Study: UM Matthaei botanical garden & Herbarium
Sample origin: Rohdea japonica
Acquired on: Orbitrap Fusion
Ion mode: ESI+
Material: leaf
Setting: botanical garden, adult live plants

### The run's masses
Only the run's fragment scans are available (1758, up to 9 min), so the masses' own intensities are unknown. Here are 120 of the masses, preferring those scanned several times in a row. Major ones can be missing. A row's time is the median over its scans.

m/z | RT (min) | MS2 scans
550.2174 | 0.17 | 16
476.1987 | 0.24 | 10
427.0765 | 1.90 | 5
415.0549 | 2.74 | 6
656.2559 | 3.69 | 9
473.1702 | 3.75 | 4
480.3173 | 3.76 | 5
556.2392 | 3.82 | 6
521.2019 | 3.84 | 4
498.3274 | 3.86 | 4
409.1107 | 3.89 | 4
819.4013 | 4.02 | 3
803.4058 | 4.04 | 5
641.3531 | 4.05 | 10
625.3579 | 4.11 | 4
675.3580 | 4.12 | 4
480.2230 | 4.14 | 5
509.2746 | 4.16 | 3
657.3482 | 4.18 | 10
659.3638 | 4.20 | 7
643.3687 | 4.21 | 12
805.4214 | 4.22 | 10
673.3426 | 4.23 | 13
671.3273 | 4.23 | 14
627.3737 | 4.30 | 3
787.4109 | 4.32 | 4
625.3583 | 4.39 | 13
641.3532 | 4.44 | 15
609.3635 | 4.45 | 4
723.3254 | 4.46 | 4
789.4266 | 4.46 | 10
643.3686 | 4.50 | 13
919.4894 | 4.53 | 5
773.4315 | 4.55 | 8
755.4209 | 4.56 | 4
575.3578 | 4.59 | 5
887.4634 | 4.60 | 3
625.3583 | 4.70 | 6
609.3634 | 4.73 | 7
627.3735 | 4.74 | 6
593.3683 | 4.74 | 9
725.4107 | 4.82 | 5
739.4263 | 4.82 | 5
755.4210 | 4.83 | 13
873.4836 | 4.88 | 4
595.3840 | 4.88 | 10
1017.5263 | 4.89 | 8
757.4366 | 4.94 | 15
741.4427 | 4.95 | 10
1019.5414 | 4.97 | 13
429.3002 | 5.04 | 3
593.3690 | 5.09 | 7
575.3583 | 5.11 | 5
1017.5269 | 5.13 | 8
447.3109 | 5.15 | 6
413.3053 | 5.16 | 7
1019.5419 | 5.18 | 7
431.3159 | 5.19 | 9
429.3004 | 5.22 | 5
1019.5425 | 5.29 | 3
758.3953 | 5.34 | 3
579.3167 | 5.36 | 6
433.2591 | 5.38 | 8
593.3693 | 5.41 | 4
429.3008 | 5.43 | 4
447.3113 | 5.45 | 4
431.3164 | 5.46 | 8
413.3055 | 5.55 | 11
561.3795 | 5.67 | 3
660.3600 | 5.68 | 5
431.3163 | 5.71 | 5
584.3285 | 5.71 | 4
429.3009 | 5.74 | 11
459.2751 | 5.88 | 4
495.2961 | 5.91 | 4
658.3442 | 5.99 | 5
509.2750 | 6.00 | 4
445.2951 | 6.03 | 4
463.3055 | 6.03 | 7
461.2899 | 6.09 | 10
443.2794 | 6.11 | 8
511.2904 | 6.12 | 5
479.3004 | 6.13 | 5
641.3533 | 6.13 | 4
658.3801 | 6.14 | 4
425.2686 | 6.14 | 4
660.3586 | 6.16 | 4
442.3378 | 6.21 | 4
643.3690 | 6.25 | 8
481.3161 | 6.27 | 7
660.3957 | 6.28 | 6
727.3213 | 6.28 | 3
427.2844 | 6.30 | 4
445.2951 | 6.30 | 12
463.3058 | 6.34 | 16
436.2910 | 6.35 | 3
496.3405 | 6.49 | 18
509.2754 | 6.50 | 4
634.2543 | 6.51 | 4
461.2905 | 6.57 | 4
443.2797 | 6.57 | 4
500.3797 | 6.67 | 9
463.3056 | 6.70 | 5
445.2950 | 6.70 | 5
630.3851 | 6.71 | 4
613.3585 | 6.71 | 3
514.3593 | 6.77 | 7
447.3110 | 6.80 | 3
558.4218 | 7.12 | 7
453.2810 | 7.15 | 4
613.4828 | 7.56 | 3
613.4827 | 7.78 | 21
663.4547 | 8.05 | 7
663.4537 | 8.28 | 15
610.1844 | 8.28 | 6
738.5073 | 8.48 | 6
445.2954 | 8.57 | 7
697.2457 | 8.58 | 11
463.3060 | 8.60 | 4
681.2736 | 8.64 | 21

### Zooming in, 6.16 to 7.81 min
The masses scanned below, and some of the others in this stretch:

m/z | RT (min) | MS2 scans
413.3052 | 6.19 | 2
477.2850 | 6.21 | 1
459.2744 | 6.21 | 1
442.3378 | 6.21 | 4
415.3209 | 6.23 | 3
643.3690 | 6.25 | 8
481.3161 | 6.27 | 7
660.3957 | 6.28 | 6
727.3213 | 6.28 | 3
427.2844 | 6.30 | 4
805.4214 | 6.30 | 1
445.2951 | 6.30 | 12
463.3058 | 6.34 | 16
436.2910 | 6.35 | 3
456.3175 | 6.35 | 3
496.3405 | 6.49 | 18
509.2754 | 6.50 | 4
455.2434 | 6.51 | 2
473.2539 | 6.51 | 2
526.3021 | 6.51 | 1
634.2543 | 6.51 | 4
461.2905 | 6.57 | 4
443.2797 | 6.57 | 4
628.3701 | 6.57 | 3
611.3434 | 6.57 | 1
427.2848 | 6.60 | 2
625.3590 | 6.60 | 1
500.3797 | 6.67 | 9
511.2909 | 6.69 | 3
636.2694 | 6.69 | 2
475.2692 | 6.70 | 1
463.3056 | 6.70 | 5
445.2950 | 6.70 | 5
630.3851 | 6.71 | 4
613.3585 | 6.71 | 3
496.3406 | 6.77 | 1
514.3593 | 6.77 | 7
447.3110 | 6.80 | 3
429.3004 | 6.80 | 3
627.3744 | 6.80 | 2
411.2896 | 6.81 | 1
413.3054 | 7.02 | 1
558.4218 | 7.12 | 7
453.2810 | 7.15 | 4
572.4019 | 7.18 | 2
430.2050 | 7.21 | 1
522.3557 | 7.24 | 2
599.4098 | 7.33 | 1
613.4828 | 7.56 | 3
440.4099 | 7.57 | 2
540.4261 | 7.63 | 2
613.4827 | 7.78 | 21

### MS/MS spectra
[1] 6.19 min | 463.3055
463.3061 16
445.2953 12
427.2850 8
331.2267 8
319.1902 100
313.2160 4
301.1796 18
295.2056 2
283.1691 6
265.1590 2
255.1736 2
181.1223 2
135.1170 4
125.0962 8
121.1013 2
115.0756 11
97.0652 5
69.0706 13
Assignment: The ion is C27H43O6+. Estimated probability 1.00.
Assigned peaks:
- 463.3061 C27H43O6+ (precursor)
- 445.2953 C27H41O5+ (loss of H2O)
- 427.2850 C27H39O4+ (loss of 2 H2O)
- 331.2267 C21H31O3+ (loss of C6H12O3)
- 319.1902 C19H27O4+ (loss of C8H16O2)
- 301.1796 C19H25O3+ (loss of C8H18O3)
- 125.0962 C8H13O+
- 115.0756 C6H11O2+
- 97.0652 C6H9O+
- 69.0706 C5H9+

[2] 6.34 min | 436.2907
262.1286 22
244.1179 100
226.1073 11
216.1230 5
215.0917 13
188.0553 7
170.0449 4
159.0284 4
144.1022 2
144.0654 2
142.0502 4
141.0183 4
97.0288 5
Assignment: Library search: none. Tentative formulas, best first: C21H42NO8+, score 0.62. Top candidate: [M+NH4]+ of C21H38O8. Under C21H42NO8+: peaks explained: 262.1286 C11H20NO6+, 226.1073 C11H16NO4+, 216.1230 C10H18NO4+, 215.0917 C10H15O5+, 188.0553 C7H10NO5+, 159.0284 C6H7O5+, 97.0288 C5H5O2+.

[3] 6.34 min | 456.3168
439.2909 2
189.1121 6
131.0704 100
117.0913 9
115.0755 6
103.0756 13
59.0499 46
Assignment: Ion C21H46NO9+, likely [M+NH4]+ of C21H42O9; structure open. Estimated probability 0.99. Class: Organooxygen compounds.
Ranked candidates for C21H42O9 [M+NH4]+:
- CC(O)COC(C)COC(C)COC(C)COC(C)COC(C)COC(C)C(=O)O (in silico) (0.15)
- CC(O)COC(C)COC(C)COC(C)COC(C)COC(C)COCCC(=O)O (0.05)
- not listed (0.80)
Assigned peaks:
- 189.1121 C9H17O4+
- 131.0704 C6H11O3+
- 117.0913 C6H13O2+
- 115.0755 C6H11O2+
- 103.0756 C5H11O2+
- 59.0499 C3H7O+

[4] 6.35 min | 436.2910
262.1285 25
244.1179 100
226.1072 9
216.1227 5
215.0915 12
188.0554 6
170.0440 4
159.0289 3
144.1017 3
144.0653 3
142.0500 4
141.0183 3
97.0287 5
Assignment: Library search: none. Tentative formulas, best first: C21H42NO8+, score 0.44.

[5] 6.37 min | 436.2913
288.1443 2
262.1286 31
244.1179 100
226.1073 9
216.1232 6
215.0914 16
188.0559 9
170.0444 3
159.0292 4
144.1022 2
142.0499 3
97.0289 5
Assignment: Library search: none. Tentative formulas, best first: C21H42NO8+, score 0.31.

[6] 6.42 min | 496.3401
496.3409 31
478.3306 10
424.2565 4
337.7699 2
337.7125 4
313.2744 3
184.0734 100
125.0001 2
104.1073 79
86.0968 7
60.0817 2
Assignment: LPC 16:0, C24H50NO7P, [M+H]+; lysophosphatidylcholine by its class-specific fragments. The spectrum gives chain length, not branching or attachment site.
Assigned peaks:
- 496.3409 C24H51NO7P+ (precursor)
- 478.3306 C24H49NO6P+ (loss of H2O)
- 184.0734 C5H15NO4P+
- 104.1073 C5H14NO+
- 86.0968 C5H12N+

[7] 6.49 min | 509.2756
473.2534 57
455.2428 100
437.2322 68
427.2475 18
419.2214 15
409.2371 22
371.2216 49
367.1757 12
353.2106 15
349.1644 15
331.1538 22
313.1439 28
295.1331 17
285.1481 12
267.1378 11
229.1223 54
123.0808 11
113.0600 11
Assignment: C27H40O9, [M+H]+: C=C1CCC2(OC1)OC1CC3C4C(=O)C(O)C5(O)C(O)C(O)C(O)C(O)C5(C)C4CCC3(C)C1C2C or an isomer (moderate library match).
Assigned peaks:
- 473.2534 C27H37O7+ (loss of 2 H2O)
- 455.2428 C27H35O6+ (loss of 3 H2O)
- 437.2322 C27H33O5+
- 427.2475 C26H35O5+
- 419.2214 C27H31O4+
- 409.2371 C26H33O4+
- 371.2216 C23H31O4+ (loss of C4H10O5)
- 367.1757 C19H27O7+ (loss of C8H14O2)
- 349.1644 C19H25O6+ (loss of C8H16O3)
- 331.1538 C19H23O5+ (loss of C8H18O4)
- 285.1481 C18H21O3+
- 267.1378 C18H19O2+
- 229.1223 C15H17O2+
- 123.0808 C8H11O+
- 113.0600 C6H9O2+

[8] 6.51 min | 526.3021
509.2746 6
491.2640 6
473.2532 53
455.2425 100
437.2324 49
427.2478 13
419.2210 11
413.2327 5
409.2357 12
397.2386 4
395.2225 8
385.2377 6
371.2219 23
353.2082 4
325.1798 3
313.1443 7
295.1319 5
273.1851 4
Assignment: Elutes with scan 7, and together they fit one molecule, C27H40O9, as [M+H]+ there and [M+NH4]+ here. [M+NH4]+ of C27H40O9; probably C=C1CCC2(OC1)OC1CC3C4C(=O)C(O)C5(O)C(O)C(O)C(O)C(O)C5(C)C4CCC3(C)C1C2C or a near isomer. Estimated probability 0.73. Class: Steroids and steroid derivatives.
Ranked candidates for C27H40O9 [M+NH4]+:
- C=C1CCC2(OC1)OC1CC3C4C(=O)C(O)C5(O)C(O)C(O)C(O)C(O)C5(C)C4CCC3(C)C1C2C (0.26)
- not listed (0.74)
Assigned peaks:
- 509.2746 C27H41O9+ (loss of NH3)
- 491.2640 C27H39O8+ (loss of H2O + NH3)
- 473.2532 C27H37O7+ (loss of 2 H2O + NH3)
- 455.2425 C27H35O6+
- 437.2324 C27H33O5+
- 427.2478 C26H35O5+
- 413.2327 C25H33O5+
- 397.2386 C25H33O4+
- 395.2225 C25H31O4+
- 385.2377 C24H33O4+
- 273.1851 C18H25O2+

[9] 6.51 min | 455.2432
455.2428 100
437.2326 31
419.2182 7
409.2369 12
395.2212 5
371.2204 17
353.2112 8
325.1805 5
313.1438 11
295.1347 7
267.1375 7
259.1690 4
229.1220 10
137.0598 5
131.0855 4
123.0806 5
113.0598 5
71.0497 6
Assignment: The ion is C27H35O6+. Possibly formed in the source. Estimated probability 1.00.
Assigned peaks:
- 455.2428 C27H35O6+ (precursor)
- 437.2326 C27H33O5+ (loss of H2O)
- 409.2369 C26H33O4+ (loss of CH2O2)
- 395.2212 C25H31O4+ (loss of C2H4O2)
- 353.2112 C23H29O3+ (loss of C4H6O3)
- 325.1805 C21H25O3+ (loss of C6H10O3)
- 313.1438 C19H21O4+ (loss of C8H14O2)
- 267.1375 C18H19O2+ (loss of C9H16O4)
- 259.1690 C17H23O2+ (loss of C10H12O4)
- 229.1220 C15H17O2+
- 137.0598 C8H9O2+
- 131.0855 C10H11+
- 123.0806 C8H11O+
- 113.0598 C6H9O2+
- 71.0497 C4H7O+

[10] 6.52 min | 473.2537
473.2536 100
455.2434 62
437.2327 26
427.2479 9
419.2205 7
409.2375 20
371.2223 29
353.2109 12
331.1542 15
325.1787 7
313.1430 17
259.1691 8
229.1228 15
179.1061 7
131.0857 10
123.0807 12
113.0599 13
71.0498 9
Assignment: Comes out with scan 8, and the two masses fit one molecule, C27H40O9, as [M+NH4]+ there and [M+H-2H2O]+ here. That would make the ion C27H37O7+.
Assigned peaks:
- 473.2536 C27H37O7+ (precursor)
- 455.2434 C27H35O6+ (loss of H2O)
- 437.2327 C27H33O5+ (loss of 2 H2O)
- 427.2479 C26H35O5+ (loss of CH2O2)
- 409.2375 C26H33O4+ (loss of CH2O2 + H2O)
- 371.2223 C23H31O4+ (loss of C4H6O3)
- 353.2109 C23H29O3+ (loss of C4H8O4)
- 331.1542 C19H23O5+ (loss of C8H14O2)
- 313.1430 C19H21O4+ (loss of C8H16O3)
- 259.1691 C17H23O2+
- 229.1228 C15H17O2+
- 179.1061 C11H15O2+
- 131.0857 C10H11+
- 123.0807 C8H11O+
- 113.0599 C6H9O2+
- 71.0498 C4H7O+

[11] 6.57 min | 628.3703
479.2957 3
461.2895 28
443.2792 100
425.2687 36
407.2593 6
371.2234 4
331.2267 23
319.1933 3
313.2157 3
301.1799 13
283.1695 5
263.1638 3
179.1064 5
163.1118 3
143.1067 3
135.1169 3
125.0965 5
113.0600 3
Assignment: Ion C32H54NO11+, likely [M+NH4]+ of C32H50O11; structure open. Some main peaks are unassigned, so the spectrum may be mixed.

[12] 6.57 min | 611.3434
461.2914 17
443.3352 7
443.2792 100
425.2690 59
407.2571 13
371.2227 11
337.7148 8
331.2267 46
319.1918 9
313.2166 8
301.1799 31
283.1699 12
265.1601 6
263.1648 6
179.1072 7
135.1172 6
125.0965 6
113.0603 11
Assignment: Comes out with scan 11, and the two masses fit one molecule, C32H50O11, as [M+NH4]+ there and [M+H]+ here. So this ion is probably C32H51O11+.
Assigned peaks:
- 443.2792 C27H39O5+ (loss of C5H12O6)
- 371.2227 C23H31O4+
- 331.2267 C21H31O3+
- 313.2166 C21H29O2+
- 301.1799 C19H25O3+
- 283.1699 C19H23O2+
- 263.1648 C16H23O3+
- 179.1072 C11H15O2+
- 135.1172 C10H15+
- 125.0965 C8H13O+
- 113.0603 C6H9O2+

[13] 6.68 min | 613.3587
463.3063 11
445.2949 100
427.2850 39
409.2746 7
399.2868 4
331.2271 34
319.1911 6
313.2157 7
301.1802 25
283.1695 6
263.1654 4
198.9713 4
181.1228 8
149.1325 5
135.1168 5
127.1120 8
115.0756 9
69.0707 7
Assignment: Ion C32H53O11+, likely [M+H]+ of C32H52O11; structure open. Estimated probability 0.74. Class: Steroids and steroid derivatives.
Assigned peaks:
- 463.3063 C27H43O6+ (loss of C5H10O5)
- 445.2949 C27H41O5+ (loss of C5H12O6)
- 331.2271 C21H31O3+
- 319.1911 C19H27O4+
- 313.2157 C21H29O2+
- 301.1802 C19H25O3+
- 283.1695 C19H23O2+
- 181.1228 C11H17O2+
- 149.1325 C11H17+
- 135.1168 C10H15+
- 127.1120 C8H15O+
- 115.0756 C6H11O2+
- 69.0707 C5H9+

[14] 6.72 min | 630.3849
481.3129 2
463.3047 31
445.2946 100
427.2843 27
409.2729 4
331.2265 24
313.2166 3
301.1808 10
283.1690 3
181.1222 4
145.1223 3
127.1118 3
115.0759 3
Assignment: Elutes with scan 13, and together they fit one molecule, C32H52O11, as [M+H]+ there and [M+NH4]+ here. The ion is then C32H56NO11+.

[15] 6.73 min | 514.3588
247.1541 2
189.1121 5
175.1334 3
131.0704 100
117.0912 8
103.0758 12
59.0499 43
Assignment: Ion C24H52NO10+, likely [M+NH4]+ of C24H48O10; structure open. Estimated probability 0.98.
Ranked candidates for C24H48O10 [M+NH4]+:
- CC(O)COC(C)COC(C)COC(C)COC(C)COC(C)COC(C)COC(C)C(=O)O (in silico) (0.16)
- CC(O)COC(C)COC(C)COC(C)C(=O)OC(C)COC(C)COC(C)COC(C)CO (0.08)
- CC(O)COC(C)COC(C)COC(C)COC(C)COC(C)COC(C)COCCC(=O)O (0.04)
- not listed (0.72)
Assigned peaks:
- 189.1121 C9H17O4+
- 131.0704 C6H11O3+
- 117.0912 C6H13O2+
- 103.0758 C5H11O2+
- 59.0499 C3H7O+

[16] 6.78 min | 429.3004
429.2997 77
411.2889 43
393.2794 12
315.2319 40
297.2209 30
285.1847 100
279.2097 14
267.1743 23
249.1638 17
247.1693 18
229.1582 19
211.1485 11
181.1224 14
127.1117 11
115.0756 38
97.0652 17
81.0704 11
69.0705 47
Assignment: The ion is C27H41O4+. Estimated probability 1.00.
Assigned peaks:
- 429.2997 C27H41O4+ (precursor)
- 411.2889 C27H39O3+ (loss of H2O)
- 393.2794 C27H37O2+ (loss of 2 H2O)
- 315.2319 C21H31O2+ (loss of C6H10O2)
- 297.2209 C21H29O+ (loss of C6H12O3)
- 285.1847 C19H25O2+ (loss of C8H16O2)
- 267.1743 C19H23O+ (loss of C8H18O3)
- 247.1693 C16H23O2+ (loss of C11H18O2)
- 229.1582 C16H21O+
- 211.1485 C16H19+
- 181.1224 C11H17O2+
- 127.1117 C8H15O+
- 115.0756 C6H11O2+
- 97.0652 C6H9O+
- 81.0704 C6H9+
- 69.0705 C5H9+

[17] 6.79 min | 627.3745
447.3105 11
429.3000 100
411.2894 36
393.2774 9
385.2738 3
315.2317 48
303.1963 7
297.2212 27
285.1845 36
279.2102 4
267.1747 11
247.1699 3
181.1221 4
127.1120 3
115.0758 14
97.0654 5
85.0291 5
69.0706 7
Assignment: Ion C33H55O11+, likely [M+H]+ of C33H54O11; structure open. Estimated probability 0.89. Class: Steroids and steroid derivatives.
Assigned peaks:
- 447.3105 C27H43O5+ (loss of C6H12O6)
- 429.3000 C27H41O4+ (loss of C6H14O7)
- 315.2317 C21H31O2+
- 303.1963 C19H27O3+
- 297.2212 C21H29O+
- 285.1845 C19H25O2+
- 267.1747 C19H23O+
- 115.0758 C6H11O2+
- 97.0654 C6H9O+
- 85.0291 C4H5O2+
- 69.0706 C5H9+

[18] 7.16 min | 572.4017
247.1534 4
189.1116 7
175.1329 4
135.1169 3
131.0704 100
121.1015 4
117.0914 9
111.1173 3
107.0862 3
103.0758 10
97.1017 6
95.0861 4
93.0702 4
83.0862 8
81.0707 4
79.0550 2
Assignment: Ion C27H58NO11+, likely [M+NH4]+ of C27H54O11; structure open. Estimated probability 0.96.
Ranked candidates for C27H54O11 [M+NH4]+:
- CC(O)COC(C)COC(C)COC(C)COC(C)COC(C)COC(C)COC(C)COC(C)C(=O)O (in silico) (0.12)
- CC(O)COC(C)COC(C)COC(C)COC(C)COC(C)COC(C)COC(C)COCCC(=O)O (0.05)
- CC(O)COC(C)COC(C)COC(C)C(=O)OC(C)COC(C)COC(C)COC(C)COC(C)CO (0.05)
- not listed (0.78)
Assigned peaks:
- 189.1116 C9H17O4+
- 175.1329 C9H19O3+
- 131.0704 C6H11O3+
- 117.0914 C6H13O2+
- 103.0758 C5H11O2+
- 97.1017 C7H13+
- 93.0702 C7H9+
- 83.0862 C6H11+

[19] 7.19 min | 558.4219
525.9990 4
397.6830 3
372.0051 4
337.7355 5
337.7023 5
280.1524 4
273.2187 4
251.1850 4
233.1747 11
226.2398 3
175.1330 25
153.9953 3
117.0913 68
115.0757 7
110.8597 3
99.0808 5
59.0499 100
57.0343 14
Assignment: C27H56O10, seen as [M+NH4]+; assigned to PPG (9), CC(O)COC(C)COC(C)COC(C)COC(C)COC(C)COC(C)COC(C)COC(C)CO. Estimated probability 0.95. Class: Organooxygen compounds.
Ranked candidates for C27H56O10 [M+NH4]+:
- PPG (9), CC(O)COC(C)COC(C)COC(C)COC(C)COC(C)COC(C)COC(C)COC(C)CO (0.95)
- not listed (0.05)
Assigned peaks:
- 233.1747 C12H25O4+
- 175.1330 C9H19O3+
- 117.0913 C6H13O2+
- 115.0757 C6H11O2+
- 99.0808 C6H11O+
- 59.0499 C3H7O+
- 57.0343 C3H5O+

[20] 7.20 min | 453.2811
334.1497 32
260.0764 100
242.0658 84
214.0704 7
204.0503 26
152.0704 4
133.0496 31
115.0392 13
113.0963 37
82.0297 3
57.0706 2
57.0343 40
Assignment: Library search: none. Formula: undetermined. Fragments with one fitting formula: 133.0496 C5H9O4+, 115.0392 C5H7O3+, 113.0963 C7H13O+.

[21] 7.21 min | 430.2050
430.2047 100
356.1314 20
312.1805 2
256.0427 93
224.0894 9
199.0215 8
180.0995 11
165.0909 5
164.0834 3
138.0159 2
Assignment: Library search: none. Tentative formulas, best first: C18H33NNaO9+, score 0.52. Top candidate: [M+Na]+ of C18H33NO9. Under C18H33NNaO9+: assigned product ions: 356.1314 C14H23NNaO8+, 256.0427 C8H11NNaO7+, 224.0894 C9H15NNaO4+, 199.0215 C6H8NaO6+, 180.0995 C8H15NNaO2+, 165.0909 C10H13O2+.

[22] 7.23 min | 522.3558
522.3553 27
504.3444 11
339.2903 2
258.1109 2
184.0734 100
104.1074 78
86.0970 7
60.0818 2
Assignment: Level 3: LPC 18:1 | C26H52NO7P | [M+H]+. Double-bond position and branching are not determined.
Assigned peaks:
- 522.3553 C26H53NO7P+ (precursor)
- 504.3444 C26H51NO6P+ (loss of H2O)
- 184.0734 C5H15NO4P+
- 104.1074 C5H14NO+
- 86.0970 C5H12N+

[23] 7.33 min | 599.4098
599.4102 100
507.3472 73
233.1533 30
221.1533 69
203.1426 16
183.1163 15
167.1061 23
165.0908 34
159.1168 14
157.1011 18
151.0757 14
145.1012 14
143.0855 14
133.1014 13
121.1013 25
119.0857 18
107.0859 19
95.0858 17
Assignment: The ion is C40H55O4+. Estimated probability 0.99. Class: Prenol lipids.
Assigned peaks:
- 599.4102 C40H55O4+ (precursor)
- 507.3472 C33H47O4+ (loss of C7H8)
- 233.1533 C15H21O2+
- 221.1533 C14H21O2+
- 203.1426 C14H19O+
- 183.1163 C14H15+
- 167.1061 C10H15O2+
- 165.0908 C10H13O2+
- 159.1168 C12H15+
- 157.1011 C12H13+
- 151.0757 C9H11O2+
- 145.1012 C11H13+
- 143.0855 C11H11+
- 133.1014 C10H13+
- 121.1013 C9H13+
- 119.0857 C9H11+
- 107.0859 C8H11+
- 95.0858 C7H11+

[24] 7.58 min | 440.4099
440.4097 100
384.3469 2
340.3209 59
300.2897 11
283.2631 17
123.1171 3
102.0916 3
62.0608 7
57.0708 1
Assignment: Ion C27H54NO3+, likely [M+H]+ of C27H53NO3; structure open. Estimated probability 0.97. Class: Fatty Acyls.
Ranked candidates for C27H53NO3 [M+H]+:
- CCCCCCCCCCCCCCCC(=O)OCCN1C(C)(C)CC(O)CC1(C)C (in silico) (0.20)
- not listed (0.80)
Assigned peaks:
- 440.4097 C27H54NO3+ (precursor)
- 340.3209 C21H42NO2+ (loss of C6H12O)
- 300.2897 C18H38NO2+ (loss of C9H16O)
- 283.2631 C18H35O2+ (loss of C9H19NO)
- 123.1171 C9H15+
- 102.0916 C5H12NO+
- 62.0608 C2H8NO+

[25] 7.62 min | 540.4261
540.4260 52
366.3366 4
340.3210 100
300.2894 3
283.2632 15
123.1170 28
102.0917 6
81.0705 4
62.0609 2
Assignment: The ion is C31H58NO6+. Estimated probability 0.99. Class: Fatty Acyls.
Assigned peaks:
- 540.4260 C31H58NO6+ (precursor)
- 366.3366 C23H44NO2+ (loss of C8H14O4)
- 340.3210 C21H42NO2+
- 283.2632 C18H35O2+
- 123.1170 C9H15+
- 102.0917 C5H12NO+
- 81.0705 C6H9+

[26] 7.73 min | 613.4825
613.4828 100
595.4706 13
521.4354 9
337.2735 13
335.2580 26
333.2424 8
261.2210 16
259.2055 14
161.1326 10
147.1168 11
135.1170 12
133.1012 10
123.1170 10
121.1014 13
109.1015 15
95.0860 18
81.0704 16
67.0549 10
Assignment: Ion C39H65O5+, likely [M+H]+ of C39H64O5; structure open. Estimated probability 0.98. Class: Glycerolipids.
Assigned peaks:
- 613.4828 C39H65O5+ (precursor)
- 521.4354 C36H57O2+ (loss of C3H8O3)
- 337.2735 C21H37O3+
- 335.2580 C21H35O3+
- 333.2424 C21H33O3+
- 261.2210 C18H29O+
- 259.2055 C18H27O+
- 161.1326 C12H17+
- 147.1168 C11H15+
- 135.1170 C10H15+
- 133.1012 C10H13+
- 123.1170 C9H15+
- 121.1014 C9H13+
- 109.1015 C8H13+
- 95.0860 C7H11+
- 81.0704 C6H9+
- 67.0549 C5H7+

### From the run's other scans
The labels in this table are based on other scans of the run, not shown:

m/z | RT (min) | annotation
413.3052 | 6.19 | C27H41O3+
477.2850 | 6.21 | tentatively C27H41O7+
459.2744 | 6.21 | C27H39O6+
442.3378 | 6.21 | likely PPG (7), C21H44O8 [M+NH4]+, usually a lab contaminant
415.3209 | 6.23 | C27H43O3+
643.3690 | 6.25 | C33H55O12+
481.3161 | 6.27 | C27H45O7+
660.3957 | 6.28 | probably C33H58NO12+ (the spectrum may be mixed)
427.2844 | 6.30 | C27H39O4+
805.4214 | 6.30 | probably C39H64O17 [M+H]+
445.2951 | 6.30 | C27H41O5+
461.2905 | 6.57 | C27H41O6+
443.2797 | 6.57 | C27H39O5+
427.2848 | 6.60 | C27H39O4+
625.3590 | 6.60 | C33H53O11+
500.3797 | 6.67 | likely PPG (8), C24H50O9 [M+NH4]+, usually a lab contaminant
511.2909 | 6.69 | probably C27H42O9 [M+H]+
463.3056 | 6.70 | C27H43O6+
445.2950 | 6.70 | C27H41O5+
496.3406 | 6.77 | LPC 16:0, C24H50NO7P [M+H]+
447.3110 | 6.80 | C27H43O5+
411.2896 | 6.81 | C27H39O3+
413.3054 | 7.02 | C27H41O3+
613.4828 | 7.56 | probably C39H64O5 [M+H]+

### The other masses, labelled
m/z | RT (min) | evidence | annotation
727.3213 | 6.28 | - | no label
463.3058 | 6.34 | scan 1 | C27H43O6+
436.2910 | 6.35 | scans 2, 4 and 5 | no label
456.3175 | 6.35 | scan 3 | probably C21H42O9 [M+NH4]+
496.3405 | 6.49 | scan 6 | LPC 16:0, C24H50NO7P [M+H]+
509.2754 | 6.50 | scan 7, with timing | probably [M+H]+ of the molecule that gives 526.3021 (C27H40O9)
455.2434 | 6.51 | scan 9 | C27H35O6+
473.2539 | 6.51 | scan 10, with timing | probably [M+H-2H2O]+ of the molecule that gives 526.3021 (C27H40O9)
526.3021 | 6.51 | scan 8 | likely C=C1CCC2(OC1)OC1CC3C4C(=O)C(O)C5(O)C(O)C(O)C(O)C(O)C5(C)C4CCC3(C)C1C2C or an isomer, C27H40O9 [M+NH4]+
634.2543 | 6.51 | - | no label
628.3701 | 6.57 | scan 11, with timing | probably [M+NH4]+ of the molecule that gives 611.3434 (C32H50O11)
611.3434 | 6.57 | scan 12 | probably C32H50O11 [M+H]+
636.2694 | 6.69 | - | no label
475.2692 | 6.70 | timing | probably [M+H-2H2O]+ of the molecule that gives 511.2909 (C27H42O9)
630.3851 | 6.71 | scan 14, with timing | probably [M+NH4]+ of the molecule that gives 613.3585 (C32H52O11)
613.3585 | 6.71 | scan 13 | probably C32H52O11 [M+H]+
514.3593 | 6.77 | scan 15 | probably C24H48O10 [M+NH4]+
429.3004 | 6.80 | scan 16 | C27H41O4+
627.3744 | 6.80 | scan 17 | probably C33H54O11 [M+H]+
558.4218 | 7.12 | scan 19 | PPG (9), C27H56O10 [M+NH4]+, usually a lab contaminant
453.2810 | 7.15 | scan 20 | no label
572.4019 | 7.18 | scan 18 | probably C27H54O11 [M+NH4]+
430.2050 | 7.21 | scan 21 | no label
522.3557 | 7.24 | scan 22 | LPC 18:1, C26H52NO7P [M+H]+
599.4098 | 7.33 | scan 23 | C40H55O4+
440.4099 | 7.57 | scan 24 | probably C27H53NO3 [M+H]+
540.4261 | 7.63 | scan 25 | C31H58NO6+
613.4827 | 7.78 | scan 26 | probably C39H64O5 [M+H]+

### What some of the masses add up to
- At 6.51 min, 3 masses probably come from one molecule, likely C=C1CCC2(OC1)OC1CC3C4C(=O)C(O)C5(O)C(O)C(O)C(O)C(O)C5(C)C4CCC3(C)C1C2C or an isomer (C27H40O9): 526.3021 [M+NH4]+, 509.2754 [M+H]+ and 473.2539 [M+H-2H2O]+.
- At 6.57 min, 2 masses probably come from one molecule, C32H50O11: 611.3434 [M+H]+ and 628.3701 [M+NH4]+.
- At 6.69 min, 2 masses probably come from one molecule, C27H42O9: 511.2909 [M+H]+ and 475.2692 [M+H-2H2O]+.
- At 6.71 min, 2 masses probably come from one molecule, C32H52O11: 613.3585 [M+H]+ and 630.3851 [M+NH4]+.